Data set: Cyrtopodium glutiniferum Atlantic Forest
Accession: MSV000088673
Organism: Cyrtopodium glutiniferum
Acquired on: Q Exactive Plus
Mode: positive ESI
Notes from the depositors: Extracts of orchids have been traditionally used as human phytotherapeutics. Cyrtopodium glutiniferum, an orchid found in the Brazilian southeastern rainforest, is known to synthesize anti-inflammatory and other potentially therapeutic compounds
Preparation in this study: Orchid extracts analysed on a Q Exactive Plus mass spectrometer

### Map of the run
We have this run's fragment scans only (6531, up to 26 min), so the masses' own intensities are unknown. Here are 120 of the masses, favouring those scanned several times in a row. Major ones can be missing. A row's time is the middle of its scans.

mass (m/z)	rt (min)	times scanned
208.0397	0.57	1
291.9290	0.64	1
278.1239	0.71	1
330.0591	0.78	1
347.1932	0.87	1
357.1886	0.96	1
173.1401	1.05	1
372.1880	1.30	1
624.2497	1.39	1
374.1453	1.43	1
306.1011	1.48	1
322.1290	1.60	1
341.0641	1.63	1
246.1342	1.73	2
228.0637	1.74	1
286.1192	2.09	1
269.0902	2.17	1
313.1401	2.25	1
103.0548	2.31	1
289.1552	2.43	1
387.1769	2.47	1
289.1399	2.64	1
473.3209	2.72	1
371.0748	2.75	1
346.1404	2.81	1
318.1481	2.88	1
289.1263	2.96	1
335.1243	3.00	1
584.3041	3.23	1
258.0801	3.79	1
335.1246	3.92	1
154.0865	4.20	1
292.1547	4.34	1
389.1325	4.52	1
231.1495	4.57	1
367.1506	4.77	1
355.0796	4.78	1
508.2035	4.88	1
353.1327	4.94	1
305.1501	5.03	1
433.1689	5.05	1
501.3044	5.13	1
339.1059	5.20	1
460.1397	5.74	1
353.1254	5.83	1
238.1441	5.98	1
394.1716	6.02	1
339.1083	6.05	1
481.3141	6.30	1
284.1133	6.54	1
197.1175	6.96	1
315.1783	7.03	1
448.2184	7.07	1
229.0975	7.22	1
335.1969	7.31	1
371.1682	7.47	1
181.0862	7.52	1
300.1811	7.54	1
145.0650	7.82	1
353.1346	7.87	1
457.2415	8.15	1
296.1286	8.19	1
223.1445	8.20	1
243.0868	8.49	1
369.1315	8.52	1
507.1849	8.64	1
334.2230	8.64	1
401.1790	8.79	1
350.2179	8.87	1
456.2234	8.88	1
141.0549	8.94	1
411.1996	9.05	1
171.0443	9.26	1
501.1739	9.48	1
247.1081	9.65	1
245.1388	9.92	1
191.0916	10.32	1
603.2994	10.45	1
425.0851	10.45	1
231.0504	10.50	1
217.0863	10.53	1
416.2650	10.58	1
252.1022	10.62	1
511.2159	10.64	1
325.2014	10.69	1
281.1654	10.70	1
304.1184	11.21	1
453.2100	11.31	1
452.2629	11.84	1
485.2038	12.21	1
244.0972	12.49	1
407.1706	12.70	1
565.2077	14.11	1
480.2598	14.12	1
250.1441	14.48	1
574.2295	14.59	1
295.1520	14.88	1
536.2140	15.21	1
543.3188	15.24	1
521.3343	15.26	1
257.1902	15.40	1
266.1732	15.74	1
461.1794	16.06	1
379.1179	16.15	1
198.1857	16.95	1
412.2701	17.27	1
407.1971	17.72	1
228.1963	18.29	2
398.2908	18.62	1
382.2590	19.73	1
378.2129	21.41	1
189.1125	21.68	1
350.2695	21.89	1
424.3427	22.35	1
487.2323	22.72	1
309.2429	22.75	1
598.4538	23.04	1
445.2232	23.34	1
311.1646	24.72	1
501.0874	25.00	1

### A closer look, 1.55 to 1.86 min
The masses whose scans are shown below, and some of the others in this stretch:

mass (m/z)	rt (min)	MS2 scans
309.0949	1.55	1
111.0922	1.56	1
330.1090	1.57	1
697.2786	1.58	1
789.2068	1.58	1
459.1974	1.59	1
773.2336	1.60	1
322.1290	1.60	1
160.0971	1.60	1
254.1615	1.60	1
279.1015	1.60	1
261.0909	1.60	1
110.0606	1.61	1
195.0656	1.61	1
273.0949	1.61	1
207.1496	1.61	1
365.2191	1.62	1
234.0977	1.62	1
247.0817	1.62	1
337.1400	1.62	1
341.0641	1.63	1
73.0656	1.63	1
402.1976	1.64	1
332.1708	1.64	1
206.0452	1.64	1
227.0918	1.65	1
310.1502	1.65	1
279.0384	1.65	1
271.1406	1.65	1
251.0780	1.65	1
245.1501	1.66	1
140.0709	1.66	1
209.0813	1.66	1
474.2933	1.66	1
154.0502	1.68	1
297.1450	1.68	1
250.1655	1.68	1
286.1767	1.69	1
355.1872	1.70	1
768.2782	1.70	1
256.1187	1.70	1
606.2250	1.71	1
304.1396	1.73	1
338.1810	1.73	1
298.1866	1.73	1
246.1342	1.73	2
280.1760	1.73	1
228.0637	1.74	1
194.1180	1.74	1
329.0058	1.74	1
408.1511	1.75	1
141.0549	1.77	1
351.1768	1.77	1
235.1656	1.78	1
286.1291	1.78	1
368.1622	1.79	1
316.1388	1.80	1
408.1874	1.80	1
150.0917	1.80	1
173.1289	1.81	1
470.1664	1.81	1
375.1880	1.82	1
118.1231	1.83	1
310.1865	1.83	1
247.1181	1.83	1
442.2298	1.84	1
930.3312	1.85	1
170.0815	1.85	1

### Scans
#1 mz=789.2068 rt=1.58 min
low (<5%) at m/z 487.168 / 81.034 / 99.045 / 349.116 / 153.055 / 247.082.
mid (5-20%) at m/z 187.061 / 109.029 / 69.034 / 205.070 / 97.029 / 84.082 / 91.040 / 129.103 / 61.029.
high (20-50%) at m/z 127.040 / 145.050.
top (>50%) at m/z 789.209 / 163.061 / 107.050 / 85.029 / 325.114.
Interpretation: Best ion formula, uncertain: C28H46KO23+. This ion alone may not settle the call.
Peak formulas, by exact mass: m/z 61.029 C2H5O2+; m/z 69.034 C4H5O+; m/z 85.029 C4H5O2+; m/z 91.040 C3H7O3+; m/z 97.029 C5H5O2+; m/z 107.050 C7H7O+; m/z 109.029 C6H5O2+; m/z 127.040 C6H7O3+; m/z 145.050 C6H9O4+; m/z 163.061 C6H11O5+; m/z 187.061 C8H11O5+; m/z 325.114 C12H21O10+; m/z 789.209 C28H46KO23+ (precursor)

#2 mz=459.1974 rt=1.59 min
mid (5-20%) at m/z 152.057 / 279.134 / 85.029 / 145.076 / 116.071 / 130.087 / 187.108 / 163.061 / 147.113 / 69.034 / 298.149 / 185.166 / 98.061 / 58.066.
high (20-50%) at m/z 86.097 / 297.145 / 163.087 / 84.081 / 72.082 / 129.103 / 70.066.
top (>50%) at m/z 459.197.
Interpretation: Precursor loses C6H10O5 to 297.145, C6H12O6 to 279.134. Fragments with one fitting formula: 163.087 C9H11N2O+, 163.061 C6H11O5+, 147.113 C6H15N2O2+, 145.076 C9H9N2+, 130.087 C6H12NO2+, 129.103 C6H13N2O+, 116.071 C5H10NO2+, 98.061 C5H8NO+, 86.097 C5H12N+, 85.029 C4H5O2+, 84.081 C5H10N+, 72.082 C4H10N+, 70.066 C4H8N+, 69.034 C4H5O+. Formula candidates: C19H28N6NaO6+, score 0.13. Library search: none.

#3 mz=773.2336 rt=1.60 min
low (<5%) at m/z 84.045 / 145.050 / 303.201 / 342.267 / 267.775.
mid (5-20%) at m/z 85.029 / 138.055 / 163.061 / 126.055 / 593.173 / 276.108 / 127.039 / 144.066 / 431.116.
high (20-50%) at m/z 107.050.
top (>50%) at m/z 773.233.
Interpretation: Likely formula C28H46O23 ([M+Na]+, ion C28H46NaO23+). This ion alone may not settle the call.
Peak formulas, by exact mass: m/z 85.029 C4H5O2+; m/z 107.050 C7H7O+; m/z 127.039 C6H7O3+; m/z 145.050 C6H9O4+; m/z 163.061 C6H11O5+; m/z 593.173 C22H34NaO17+; m/z 773.233 C28H46NaO23+ (precursor)

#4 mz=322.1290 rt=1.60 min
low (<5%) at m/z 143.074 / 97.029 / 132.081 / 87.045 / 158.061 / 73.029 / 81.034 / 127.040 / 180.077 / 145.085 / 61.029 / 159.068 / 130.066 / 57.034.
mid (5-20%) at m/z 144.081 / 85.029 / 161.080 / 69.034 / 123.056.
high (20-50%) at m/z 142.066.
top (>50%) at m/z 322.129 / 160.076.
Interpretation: Likely formula C16H19NO6 ([M+H]+, ion C16H20NO6+).
Peak formulas, by exact mass: m/z 69.034 C4H5O+; m/z 85.029 C4H5O2+; m/z 87.045 C4H7O2+; m/z 97.029 C5H5O2+; m/z 132.081 C9H10N+; m/z 142.066 C10H8N+; m/z 144.081 C10H10N+; m/z 158.061 C10H8NO+; m/z 160.076 C10H10NO+; m/z 322.129 C16H20NO6+ (precursor)

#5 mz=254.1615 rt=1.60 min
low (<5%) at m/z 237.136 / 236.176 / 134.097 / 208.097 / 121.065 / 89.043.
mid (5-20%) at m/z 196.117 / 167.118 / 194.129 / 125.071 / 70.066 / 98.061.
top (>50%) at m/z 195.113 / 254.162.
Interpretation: Tentatively Verpacamide A, NC(N)=NCCCC1NC(=O)C2CCCN2C1=O or a related isomer (C11H19N5O2, [M+H]+). Class: Carboxylic acids and derivatives.
Peak formulas, by exact mass: m/z 70.066 C4H8N+; m/z 98.061 C5H8NO+; m/z 125.071 C6H9N2O+; m/z 167.118 C9H15N2O+; m/z 194.129 C10H16N3O+; m/z 195.113 C10H15N2O2+; m/z 254.162 C11H20N5O2+ (precursor)

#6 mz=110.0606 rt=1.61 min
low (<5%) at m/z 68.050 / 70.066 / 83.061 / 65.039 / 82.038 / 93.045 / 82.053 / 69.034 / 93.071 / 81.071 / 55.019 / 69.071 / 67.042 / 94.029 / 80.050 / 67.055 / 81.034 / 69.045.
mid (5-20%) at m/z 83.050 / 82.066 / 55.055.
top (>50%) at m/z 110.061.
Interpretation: Composition C6H8NO+; not identified further.
Peak formulas, by exact mass: m/z 55.019 C3H3O+; m/z 55.055 C4H7+; m/z 65.039 C5H5+; m/z 67.055 C5H7+; m/z 68.050 C4H6N+; m/z 69.034 C4H5O+; m/z 80.050 C5H6N+; m/z 81.034 C5H5O+; m/z 82.066 C5H8N+; m/z 83.050 C5H7O+; m/z 94.029 C5H4NO+; m/z 110.061 C6H8NO+ (precursor)

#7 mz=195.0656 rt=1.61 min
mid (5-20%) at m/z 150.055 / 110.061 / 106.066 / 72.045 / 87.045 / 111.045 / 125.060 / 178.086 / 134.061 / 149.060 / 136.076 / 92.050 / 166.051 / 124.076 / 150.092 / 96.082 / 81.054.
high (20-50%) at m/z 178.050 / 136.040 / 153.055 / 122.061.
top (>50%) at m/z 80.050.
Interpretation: Likely formula C10H10O4 ([M+H]+, ion C10H11O4+). Much of the strong signal is not assigned to this ion.

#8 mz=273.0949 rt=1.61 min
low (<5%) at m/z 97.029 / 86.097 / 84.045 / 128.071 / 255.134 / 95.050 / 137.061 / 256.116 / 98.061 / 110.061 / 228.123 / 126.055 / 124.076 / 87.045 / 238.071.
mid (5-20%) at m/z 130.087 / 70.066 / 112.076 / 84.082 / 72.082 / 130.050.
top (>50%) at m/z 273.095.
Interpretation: Fragments with one fitting formula: 137.061 C8H9O2+, 130.087 C6H12NO2+, 130.050 C5H8NO3+, 128.071 C6H10NO2+, 126.055 C6H8NO2+, 124.076 C7H10NO+, 112.076 C6H10NO+, 110.061 C6H8NO+, 98.061 C5H8NO+, 97.029 C5H5O2+, 95.050 C6H7O+, 87.045 C4H7O2+, 86.097 C5H12N+, 84.082 C5H10N+, 84.045 C4H6NO+, 72.082 C4H10N+. Formula: undetermined. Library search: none.

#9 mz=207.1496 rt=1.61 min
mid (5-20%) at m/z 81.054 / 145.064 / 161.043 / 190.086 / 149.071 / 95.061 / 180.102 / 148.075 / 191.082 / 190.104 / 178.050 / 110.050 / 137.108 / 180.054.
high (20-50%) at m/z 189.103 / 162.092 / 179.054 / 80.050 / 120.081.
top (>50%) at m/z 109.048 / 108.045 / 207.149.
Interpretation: Likely formula C12H18N2O ([M+H]+, ion C12H19N2O+).

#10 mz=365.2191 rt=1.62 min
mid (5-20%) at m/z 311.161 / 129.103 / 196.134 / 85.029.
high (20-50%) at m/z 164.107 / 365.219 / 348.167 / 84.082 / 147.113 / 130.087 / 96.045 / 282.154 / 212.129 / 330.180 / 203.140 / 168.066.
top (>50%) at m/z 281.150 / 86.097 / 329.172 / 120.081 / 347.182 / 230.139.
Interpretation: Likely formula C18H28N4O4 ([M+H]+, ion C18H29N4O4+).
Peak formulas, by exact mass: m/z 84.082 C5H10N+; m/z 85.029 C4H5O2+; m/z 86.097 C5H12N+; m/z 96.045 C5H6NO+; m/z 120.081 C8H10N+; m/z 129.103 C6H13N2O+; m/z 130.087 C6H12NO2+; m/z 147.113 C6H15N2O2+; m/z 164.107 C10H14NO+; m/z 168.066 C8H10NO3+; m/z 196.134 C11H18NO2+; m/z 203.140 C9H19N2O3+; m/z 212.129 C11H18NO3+; m/z 230.139 C11H20NO4+; m/z 281.150 C14H21N2O4+; m/z 365.219 C18H29N4O4+ (precursor)

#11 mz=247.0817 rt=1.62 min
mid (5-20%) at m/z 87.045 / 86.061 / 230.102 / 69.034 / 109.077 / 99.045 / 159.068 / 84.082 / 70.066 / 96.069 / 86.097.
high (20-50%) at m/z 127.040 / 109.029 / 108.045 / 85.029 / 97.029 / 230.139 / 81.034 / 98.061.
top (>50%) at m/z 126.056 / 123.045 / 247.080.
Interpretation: Precursor loses C6H10O5 to 85.029. Fragments with one fitting formula: 127.040 C6H7O3+, 126.056 C6H8NO2+, 123.045 C7H7O2+, 109.077 C6H9N2+, 109.029 C6H5O2+, 108.045 C6H6NO+, 99.045 C5H7O2+, 98.061 C5H8NO+, 97.029 C5H5O2+, 87.045 C4H7O2+, 86.061 C4H8NO+, 85.029 C4H5O2+, 84.082 C5H10N+, 81.034 C5H5O+. Formula: undetermined. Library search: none.

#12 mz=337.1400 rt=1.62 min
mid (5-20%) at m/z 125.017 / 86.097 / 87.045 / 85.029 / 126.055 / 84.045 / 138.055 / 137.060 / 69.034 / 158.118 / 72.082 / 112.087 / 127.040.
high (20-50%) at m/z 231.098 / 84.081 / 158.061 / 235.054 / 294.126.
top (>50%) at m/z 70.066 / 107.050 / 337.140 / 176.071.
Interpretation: Best ion formula, uncertain: C16H21N2O6+. A better scan would help confirm this.
Peak formulas, by exact mass: m/z 69.034 C4H5O+; m/z 70.066 C4H8N+; m/z 72.082 C4H10N+; m/z 84.045 C4H6NO+; m/z 84.081 C5H10N+; m/z 85.029 C4H5O2+; m/z 86.097 C5H12N+; m/z 87.045 C4H7O2+; m/z 107.050 C7H7O+; m/z 126.055 C6H8NO2+; m/z 127.040 C6H7O3+; m/z 137.060 C8H9O2+; m/z 138.055 C7H8NO2+; m/z 158.061 C10H8NO+; m/z 158.118 C8H16NO2+; m/z 176.071 C10H10NO2+; m/z 231.098 C9H15N2O5+; m/z 337.140 C16H21N2O6+ (precursor)

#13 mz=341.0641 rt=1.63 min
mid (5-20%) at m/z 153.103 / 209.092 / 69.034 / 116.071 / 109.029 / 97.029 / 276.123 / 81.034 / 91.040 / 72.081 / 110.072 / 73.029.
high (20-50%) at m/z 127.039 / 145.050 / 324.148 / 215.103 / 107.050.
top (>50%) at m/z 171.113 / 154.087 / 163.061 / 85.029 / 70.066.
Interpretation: Fragments with one fitting formula: 171.113 C8H15N2O2+, 154.087 C8H12NO2+, 153.103 C8H13N2O+, 145.050 C6H9O4+, 127.039 C6H7O3+, 116.071 C5H10NO2+, 110.072 C5H8N3+, 109.029 C6H5O2+, 107.050 C7H7O+, 97.029 C5H5O2+, 91.040 C3H7O3+, 85.029 C4H5O2+, 81.034 C5H5O+, 73.029 C3H5O2+, 72.081 C4H10N+, 70.066 C4H8N+, 69.034 C4H5O+. Formula: undetermined. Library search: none.

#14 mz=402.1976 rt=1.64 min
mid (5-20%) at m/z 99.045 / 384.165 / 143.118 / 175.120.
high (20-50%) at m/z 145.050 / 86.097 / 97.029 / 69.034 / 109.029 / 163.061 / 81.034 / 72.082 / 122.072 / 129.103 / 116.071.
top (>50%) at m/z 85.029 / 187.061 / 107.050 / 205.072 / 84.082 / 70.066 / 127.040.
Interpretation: Fragments with one fitting formula: 163.061 C6H11O5+, 145.050 C6H9O4+, 143.118 C7H15N2O+, 129.103 C6H13N2O+, 127.040 C6H7O3+, 122.072 C6H8N3+, 116.071 C5H10NO2+, 109.029 C6H5O2+, 107.050 C7H7O+, 99.045 C5H7O2+, 97.029 C5H5O2+, 86.097 C5H12N+, 85.029 C4H5O2+, 84.082 C5H10N+, 81.034 C5H5O+. Formula: undetermined. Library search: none.

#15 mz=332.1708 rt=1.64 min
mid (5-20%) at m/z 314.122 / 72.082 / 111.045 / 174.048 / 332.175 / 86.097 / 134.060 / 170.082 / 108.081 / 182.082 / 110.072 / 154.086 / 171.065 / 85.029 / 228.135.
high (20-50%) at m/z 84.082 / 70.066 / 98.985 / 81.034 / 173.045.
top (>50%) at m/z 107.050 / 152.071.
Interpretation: Best ion formula, uncertain: C15H26NO7+.
Peak formulas, by exact mass: m/z 70.066 C4H8N+; m/z 72.082 C4H10N+; m/z 81.034 C5H5O+; m/z 84.082 C5H10N+; m/z 85.029 C4H5O2+; m/z 86.097 C5H12N+; m/z 107.050 C7H7O+; m/z 108.081 C7H10N+; m/z 111.045 C6H7O2+; m/z 134.060 C8H8NO+; m/z 152.071 C8H10NO2+; m/z 154.086 C8H12NO2+; m/z 170.082 C8H12NO3+; m/z 173.045 C7H9O5+; m/z 182.082 C9H12NO3+; m/z 332.175 C15H26NO7+ (precursor)

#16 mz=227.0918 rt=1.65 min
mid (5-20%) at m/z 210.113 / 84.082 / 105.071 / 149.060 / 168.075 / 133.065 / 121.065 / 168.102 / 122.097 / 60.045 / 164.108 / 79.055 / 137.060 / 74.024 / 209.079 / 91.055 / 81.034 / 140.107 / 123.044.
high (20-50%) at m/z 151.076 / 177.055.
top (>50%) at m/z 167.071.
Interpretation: Formula C11H14O5 ([M+H]+), rings plus double bonds: 5. No structure assigned.
Peak formulas, by exact mass: m/z 79.055 C6H7+; m/z 81.034 C5H5O+; m/z 91.055 C7H7+; m/z 105.071 C8H9+; m/z 121.065 C8H9O+; m/z 123.044 C7H7O2+; m/z 133.065 C9H9O+; m/z 137.060 C8H9O2+; m/z 149.060 C9H9O2+; m/z 151.076 C9H11O2+; m/z 167.071 C9H11O3+; m/z 177.055 C10H9O3+

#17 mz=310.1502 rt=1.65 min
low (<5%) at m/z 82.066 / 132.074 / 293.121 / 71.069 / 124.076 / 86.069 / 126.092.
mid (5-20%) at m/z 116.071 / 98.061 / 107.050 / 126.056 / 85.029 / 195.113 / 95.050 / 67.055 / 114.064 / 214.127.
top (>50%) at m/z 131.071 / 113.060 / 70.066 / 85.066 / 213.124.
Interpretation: Composition C12H24NO8+; not identified further.
Peak formulas, by exact mass: m/z 67.055 C5H7+; m/z 85.029 C4H5O2+; m/z 85.066 C5H9O+; m/z 95.050 C6H7O+; m/z 107.050 C7H7O+; m/z 113.060 C6H9O2+; m/z 131.071 C6H11O3+

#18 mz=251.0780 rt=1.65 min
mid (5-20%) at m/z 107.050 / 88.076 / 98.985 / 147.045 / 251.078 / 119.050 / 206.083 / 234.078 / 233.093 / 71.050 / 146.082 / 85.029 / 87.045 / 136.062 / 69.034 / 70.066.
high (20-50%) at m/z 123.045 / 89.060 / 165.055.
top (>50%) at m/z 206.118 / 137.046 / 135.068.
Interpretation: Fragments with one fitting formula: 146.082 C6H12NO3+, 137.046 C5H5N4O+, 123.045 C7H7O2+, 107.050 C7H7O+, 89.060 C4H9O2+, 88.076 C4H10NO+, 87.045 C4H7O2+, 85.029 C4H5O2+, 71.050 C4H7O+. Formula: undetermined. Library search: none.

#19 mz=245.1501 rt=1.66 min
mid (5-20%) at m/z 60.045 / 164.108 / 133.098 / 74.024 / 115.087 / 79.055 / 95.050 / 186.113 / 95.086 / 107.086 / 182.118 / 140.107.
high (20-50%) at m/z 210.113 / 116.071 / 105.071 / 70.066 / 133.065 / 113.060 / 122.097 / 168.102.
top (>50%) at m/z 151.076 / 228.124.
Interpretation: Composition C11H21N2O4+; not identified further.
Peak formulas, by exact mass: m/z 60.045 C2H6NO+; m/z 70.066 C4H8N+; m/z 74.024 C2H4NO2+; m/z 79.055 C6H7+; m/z 95.050 C6H7O+; m/z 95.086 C7H11+; m/z 105.071 C8H9+; m/z 107.086 C8H11+; m/z 113.060 C6H9O2+; m/z 115.087 C5H11N2O+; m/z 116.071 C5H10NO2+; m/z 122.097 C8H12N+; m/z 133.065 C9H9O+; m/z 133.098 C5H13N2O2+; m/z 140.107 C8H14NO+; m/z 151.076 C9H11O2+; m/z 164.108 C10H14NO+; m/z 168.102 C9H14NO2+; m/z 182.118 C10H16NO2+; m/z 186.113 C9H16NO3+; m/z 210.113 C11H16NO3+; m/z 228.124 C11H18NO4+

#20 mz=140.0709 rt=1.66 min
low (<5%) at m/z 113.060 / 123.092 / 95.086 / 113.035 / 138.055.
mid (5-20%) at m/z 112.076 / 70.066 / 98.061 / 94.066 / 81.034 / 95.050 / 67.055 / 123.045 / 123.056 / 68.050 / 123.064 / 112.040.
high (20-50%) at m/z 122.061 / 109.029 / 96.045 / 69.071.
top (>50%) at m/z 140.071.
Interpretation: Composition C7H10NO2+; not identified further.
Peak formulas, by exact mass: m/z 67.055 C5H7+; m/z 68.050 C4H6N+; m/z 69.071 C5H9+; m/z 70.066 C4H8N+; m/z 81.034 C5H5O+; m/z 94.066 C6H8N+; m/z 95.050 C6H7O+; m/z 96.045 C5H6NO+; m/z 98.061 C5H8NO+; m/z 109.029 C6H5O2+; m/z 112.040 C5H6NO2+; m/z 112.076 C6H10NO+; m/z 113.060 C6H9O2+; m/z 122.061 C7H8NO+; m/z 123.045 C7H7O2+; m/z 140.071 C7H10NO2+ (precursor)

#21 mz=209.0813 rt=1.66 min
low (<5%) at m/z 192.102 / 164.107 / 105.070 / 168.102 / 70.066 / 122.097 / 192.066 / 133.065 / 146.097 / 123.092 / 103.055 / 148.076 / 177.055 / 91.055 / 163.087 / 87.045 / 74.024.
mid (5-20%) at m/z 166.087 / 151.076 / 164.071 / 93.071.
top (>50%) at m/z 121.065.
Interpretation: Composition C11H13O4+; not identified further.
Peak formulas, by exact mass: m/z 93.071 C7H9+; m/z 105.070 C8H9+; m/z 121.065 C8H9O+; m/z 151.076 C9H11O2+

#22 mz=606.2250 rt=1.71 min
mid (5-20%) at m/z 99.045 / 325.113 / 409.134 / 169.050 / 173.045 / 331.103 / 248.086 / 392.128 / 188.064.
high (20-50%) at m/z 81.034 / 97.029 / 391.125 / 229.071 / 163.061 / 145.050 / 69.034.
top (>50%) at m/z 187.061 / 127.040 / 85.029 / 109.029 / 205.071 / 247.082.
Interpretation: Likely formula C22H36O18 ([M+NH4]+, ion C22H40NO18+). Class: Organooxygen compounds.
Peak formulas, by exact mass: m/z 69.034 C4H5O+; m/z 81.034 C5H5O+; m/z 85.029 C4H5O2+; m/z 97.029 C5H5O2+; m/z 99.045 C5H7O2+; m/z 109.029 C6H5O2+; m/z 127.040 C6H7O3+; m/z 145.050 C6H9O4+; m/z 163.061 C6H11O5+; m/z 169.050 C8H9O4+; m/z 173.045 C7H9O5+; m/z 187.061 C8H11O5+; m/z 205.071 C8H13O6+; m/z 229.071 C10H13O6+; m/z 247.082 C10H15O7+

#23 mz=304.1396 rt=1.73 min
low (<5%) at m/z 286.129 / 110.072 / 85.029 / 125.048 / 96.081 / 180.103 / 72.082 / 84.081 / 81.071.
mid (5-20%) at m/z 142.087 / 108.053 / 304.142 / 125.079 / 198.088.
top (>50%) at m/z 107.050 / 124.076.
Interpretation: Composition C13H22NO7+; not identified further.
Peak formulas, by exact mass: m/z 107.050 C7H7O+; m/z 124.076 C7H10NO+; m/z 142.087 C7H12NO2+; m/z 286.129 C13H20NO6+; m/z 304.142 C13H22NO7+ (precursor)

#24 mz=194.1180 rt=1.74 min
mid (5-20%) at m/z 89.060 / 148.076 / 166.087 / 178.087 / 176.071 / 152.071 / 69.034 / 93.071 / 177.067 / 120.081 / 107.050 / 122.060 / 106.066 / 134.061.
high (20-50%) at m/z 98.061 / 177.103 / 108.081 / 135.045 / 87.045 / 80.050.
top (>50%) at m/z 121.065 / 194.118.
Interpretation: Composition C11H16NO2+; not identified further.
Peak formulas, by exact mass: m/z 69.034 C4H5O+; m/z 80.050 C5H6N+; m/z 87.045 C4H7O2+; m/z 93.071 C7H9+; m/z 98.061 C5H8NO+; m/z 106.066 C7H8N+; m/z 107.050 C7H7O+; m/z 108.081 C7H10N+; m/z 120.081 C8H10N+; m/z 121.065 C8H9O+; m/z 122.060 C7H8NO+; m/z 134.061 C8H8NO+; m/z 135.045 C8H7O2+; m/z 148.076 C9H10NO+; m/z 152.071 C8H10NO2+; m/z 166.087 C9H12NO2+; m/z 178.087 C10H12NO2+; m/z 194.118 C11H16NO2+ (precursor)

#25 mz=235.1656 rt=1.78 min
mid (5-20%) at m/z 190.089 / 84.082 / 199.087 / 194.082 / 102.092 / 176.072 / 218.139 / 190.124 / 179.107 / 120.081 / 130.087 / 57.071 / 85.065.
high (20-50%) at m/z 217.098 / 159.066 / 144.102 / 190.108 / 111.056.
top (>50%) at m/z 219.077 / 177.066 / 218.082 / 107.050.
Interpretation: Best ion formula, uncertain: C10H23N2O4+. This ion alone may not settle the call. Much of the strong signal is not assigned to this ion.

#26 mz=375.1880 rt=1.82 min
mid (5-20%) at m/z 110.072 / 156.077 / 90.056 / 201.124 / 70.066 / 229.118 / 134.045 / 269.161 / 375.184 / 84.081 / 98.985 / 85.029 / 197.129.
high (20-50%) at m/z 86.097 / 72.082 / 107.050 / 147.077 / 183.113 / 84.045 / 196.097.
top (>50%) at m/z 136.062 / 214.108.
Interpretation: Best ion formula, uncertain: C15H27N4O7+.
Peak formulas, by exact mass: m/z 70.066 C4H8N+; m/z 72.082 C4H10N+; m/z 84.045 C4H6NO+; m/z 84.081 C5H10N+; m/z 85.029 C4H5O2+; m/z 86.097 C5H12N+; m/z 90.056 C3H8NO2+; m/z 107.050 C7H7O+; m/z 110.072 C5H8N3+; m/z 134.045 C4H8NO4+; m/z 147.077 C5H11N2O3+; m/z 156.077 C6H10N3O2+; m/z 183.113 C9H15N2O2+; m/z 196.097 C10H14NO3+; m/z 197.129 C10H17N2O2+; m/z 201.124 C9H17N2O3+; m/z 214.108 C10H16NO4+; m/z 269.161 C11H25O7+

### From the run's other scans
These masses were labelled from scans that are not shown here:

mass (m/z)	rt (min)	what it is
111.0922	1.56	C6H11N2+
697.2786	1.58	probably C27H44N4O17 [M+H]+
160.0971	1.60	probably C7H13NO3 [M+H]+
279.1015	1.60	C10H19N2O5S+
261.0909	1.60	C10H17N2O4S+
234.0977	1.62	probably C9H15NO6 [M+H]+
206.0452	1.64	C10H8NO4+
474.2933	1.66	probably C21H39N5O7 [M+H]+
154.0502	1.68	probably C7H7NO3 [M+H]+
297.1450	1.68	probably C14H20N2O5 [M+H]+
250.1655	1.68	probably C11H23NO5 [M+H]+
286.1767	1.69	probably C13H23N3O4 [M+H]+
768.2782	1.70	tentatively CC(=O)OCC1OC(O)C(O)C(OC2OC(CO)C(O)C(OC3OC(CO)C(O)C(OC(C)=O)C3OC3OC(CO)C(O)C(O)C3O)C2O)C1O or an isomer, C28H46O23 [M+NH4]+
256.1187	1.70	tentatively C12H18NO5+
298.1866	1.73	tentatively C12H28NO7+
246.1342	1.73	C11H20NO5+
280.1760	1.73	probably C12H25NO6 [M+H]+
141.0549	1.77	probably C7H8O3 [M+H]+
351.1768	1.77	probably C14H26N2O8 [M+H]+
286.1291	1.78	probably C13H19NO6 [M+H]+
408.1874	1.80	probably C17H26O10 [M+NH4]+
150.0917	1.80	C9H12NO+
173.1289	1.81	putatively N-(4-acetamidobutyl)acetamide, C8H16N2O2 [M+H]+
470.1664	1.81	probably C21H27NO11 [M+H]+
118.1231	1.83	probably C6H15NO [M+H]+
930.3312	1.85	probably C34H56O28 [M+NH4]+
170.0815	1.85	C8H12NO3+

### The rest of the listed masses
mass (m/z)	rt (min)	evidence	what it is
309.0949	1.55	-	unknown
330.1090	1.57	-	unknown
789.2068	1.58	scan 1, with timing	probably [M+K]+ of the molecule that gives 773.2336 (C28H46O23)
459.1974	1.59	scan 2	unknown
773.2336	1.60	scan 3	probably C28H46O23 [M+Na]+
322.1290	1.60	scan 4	probably C16H19NO6 [M+H]+
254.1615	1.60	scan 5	tentatively Verpacamide A or an isomer, C11H19N5O2 [M+H]+
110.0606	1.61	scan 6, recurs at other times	C6H8NO+ (perhaps background, or a peak's tail)
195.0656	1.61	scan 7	probably C10H10O4 [M+H]+ (the spectrum may be mixed)
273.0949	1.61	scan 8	unknown
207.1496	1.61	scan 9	probably C12H18N2O [M+H]+
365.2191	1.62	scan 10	probably C18H28N4O4 [M+H]+
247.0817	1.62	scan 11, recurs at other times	unknown (perhaps background, or a peak's tail)
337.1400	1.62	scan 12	tentatively C16H21N2O6+
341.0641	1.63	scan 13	unknown
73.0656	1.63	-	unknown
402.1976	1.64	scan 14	unknown
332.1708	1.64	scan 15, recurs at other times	tentatively C15H26NO7+ (perhaps background, or a peak's tail)
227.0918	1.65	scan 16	probably C11H14O5 [M+H]+
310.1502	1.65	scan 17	C12H24NO8+
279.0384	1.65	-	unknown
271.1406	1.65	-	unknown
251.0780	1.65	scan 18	unknown
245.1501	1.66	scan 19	C11H21N2O4+
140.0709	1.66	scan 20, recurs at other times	C7H10NO2+ (perhaps background, or a peak's tail)
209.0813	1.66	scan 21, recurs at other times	C11H13O4+ (perhaps background, or a peak's tail)
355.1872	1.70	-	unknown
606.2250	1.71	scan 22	probably C22H36O18 [M+NH4]+
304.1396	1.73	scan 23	C13H22NO7+
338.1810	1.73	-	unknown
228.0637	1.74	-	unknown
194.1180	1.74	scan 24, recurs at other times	C11H16NO2+ (perhaps background, or a peak's tail)
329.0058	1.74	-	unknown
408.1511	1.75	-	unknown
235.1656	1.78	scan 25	tentatively C10H23N2O4+ (the spectrum may be mixed)
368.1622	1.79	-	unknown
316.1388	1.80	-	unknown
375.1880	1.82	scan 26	tentatively C15H27N4O7+
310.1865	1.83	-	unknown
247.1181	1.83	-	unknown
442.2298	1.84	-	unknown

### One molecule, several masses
- At 1.60 min, 2 masses probably come from one molecule, C28H46O23: 773.2336 [M+Na]+ and 789.2068 [M+K]+.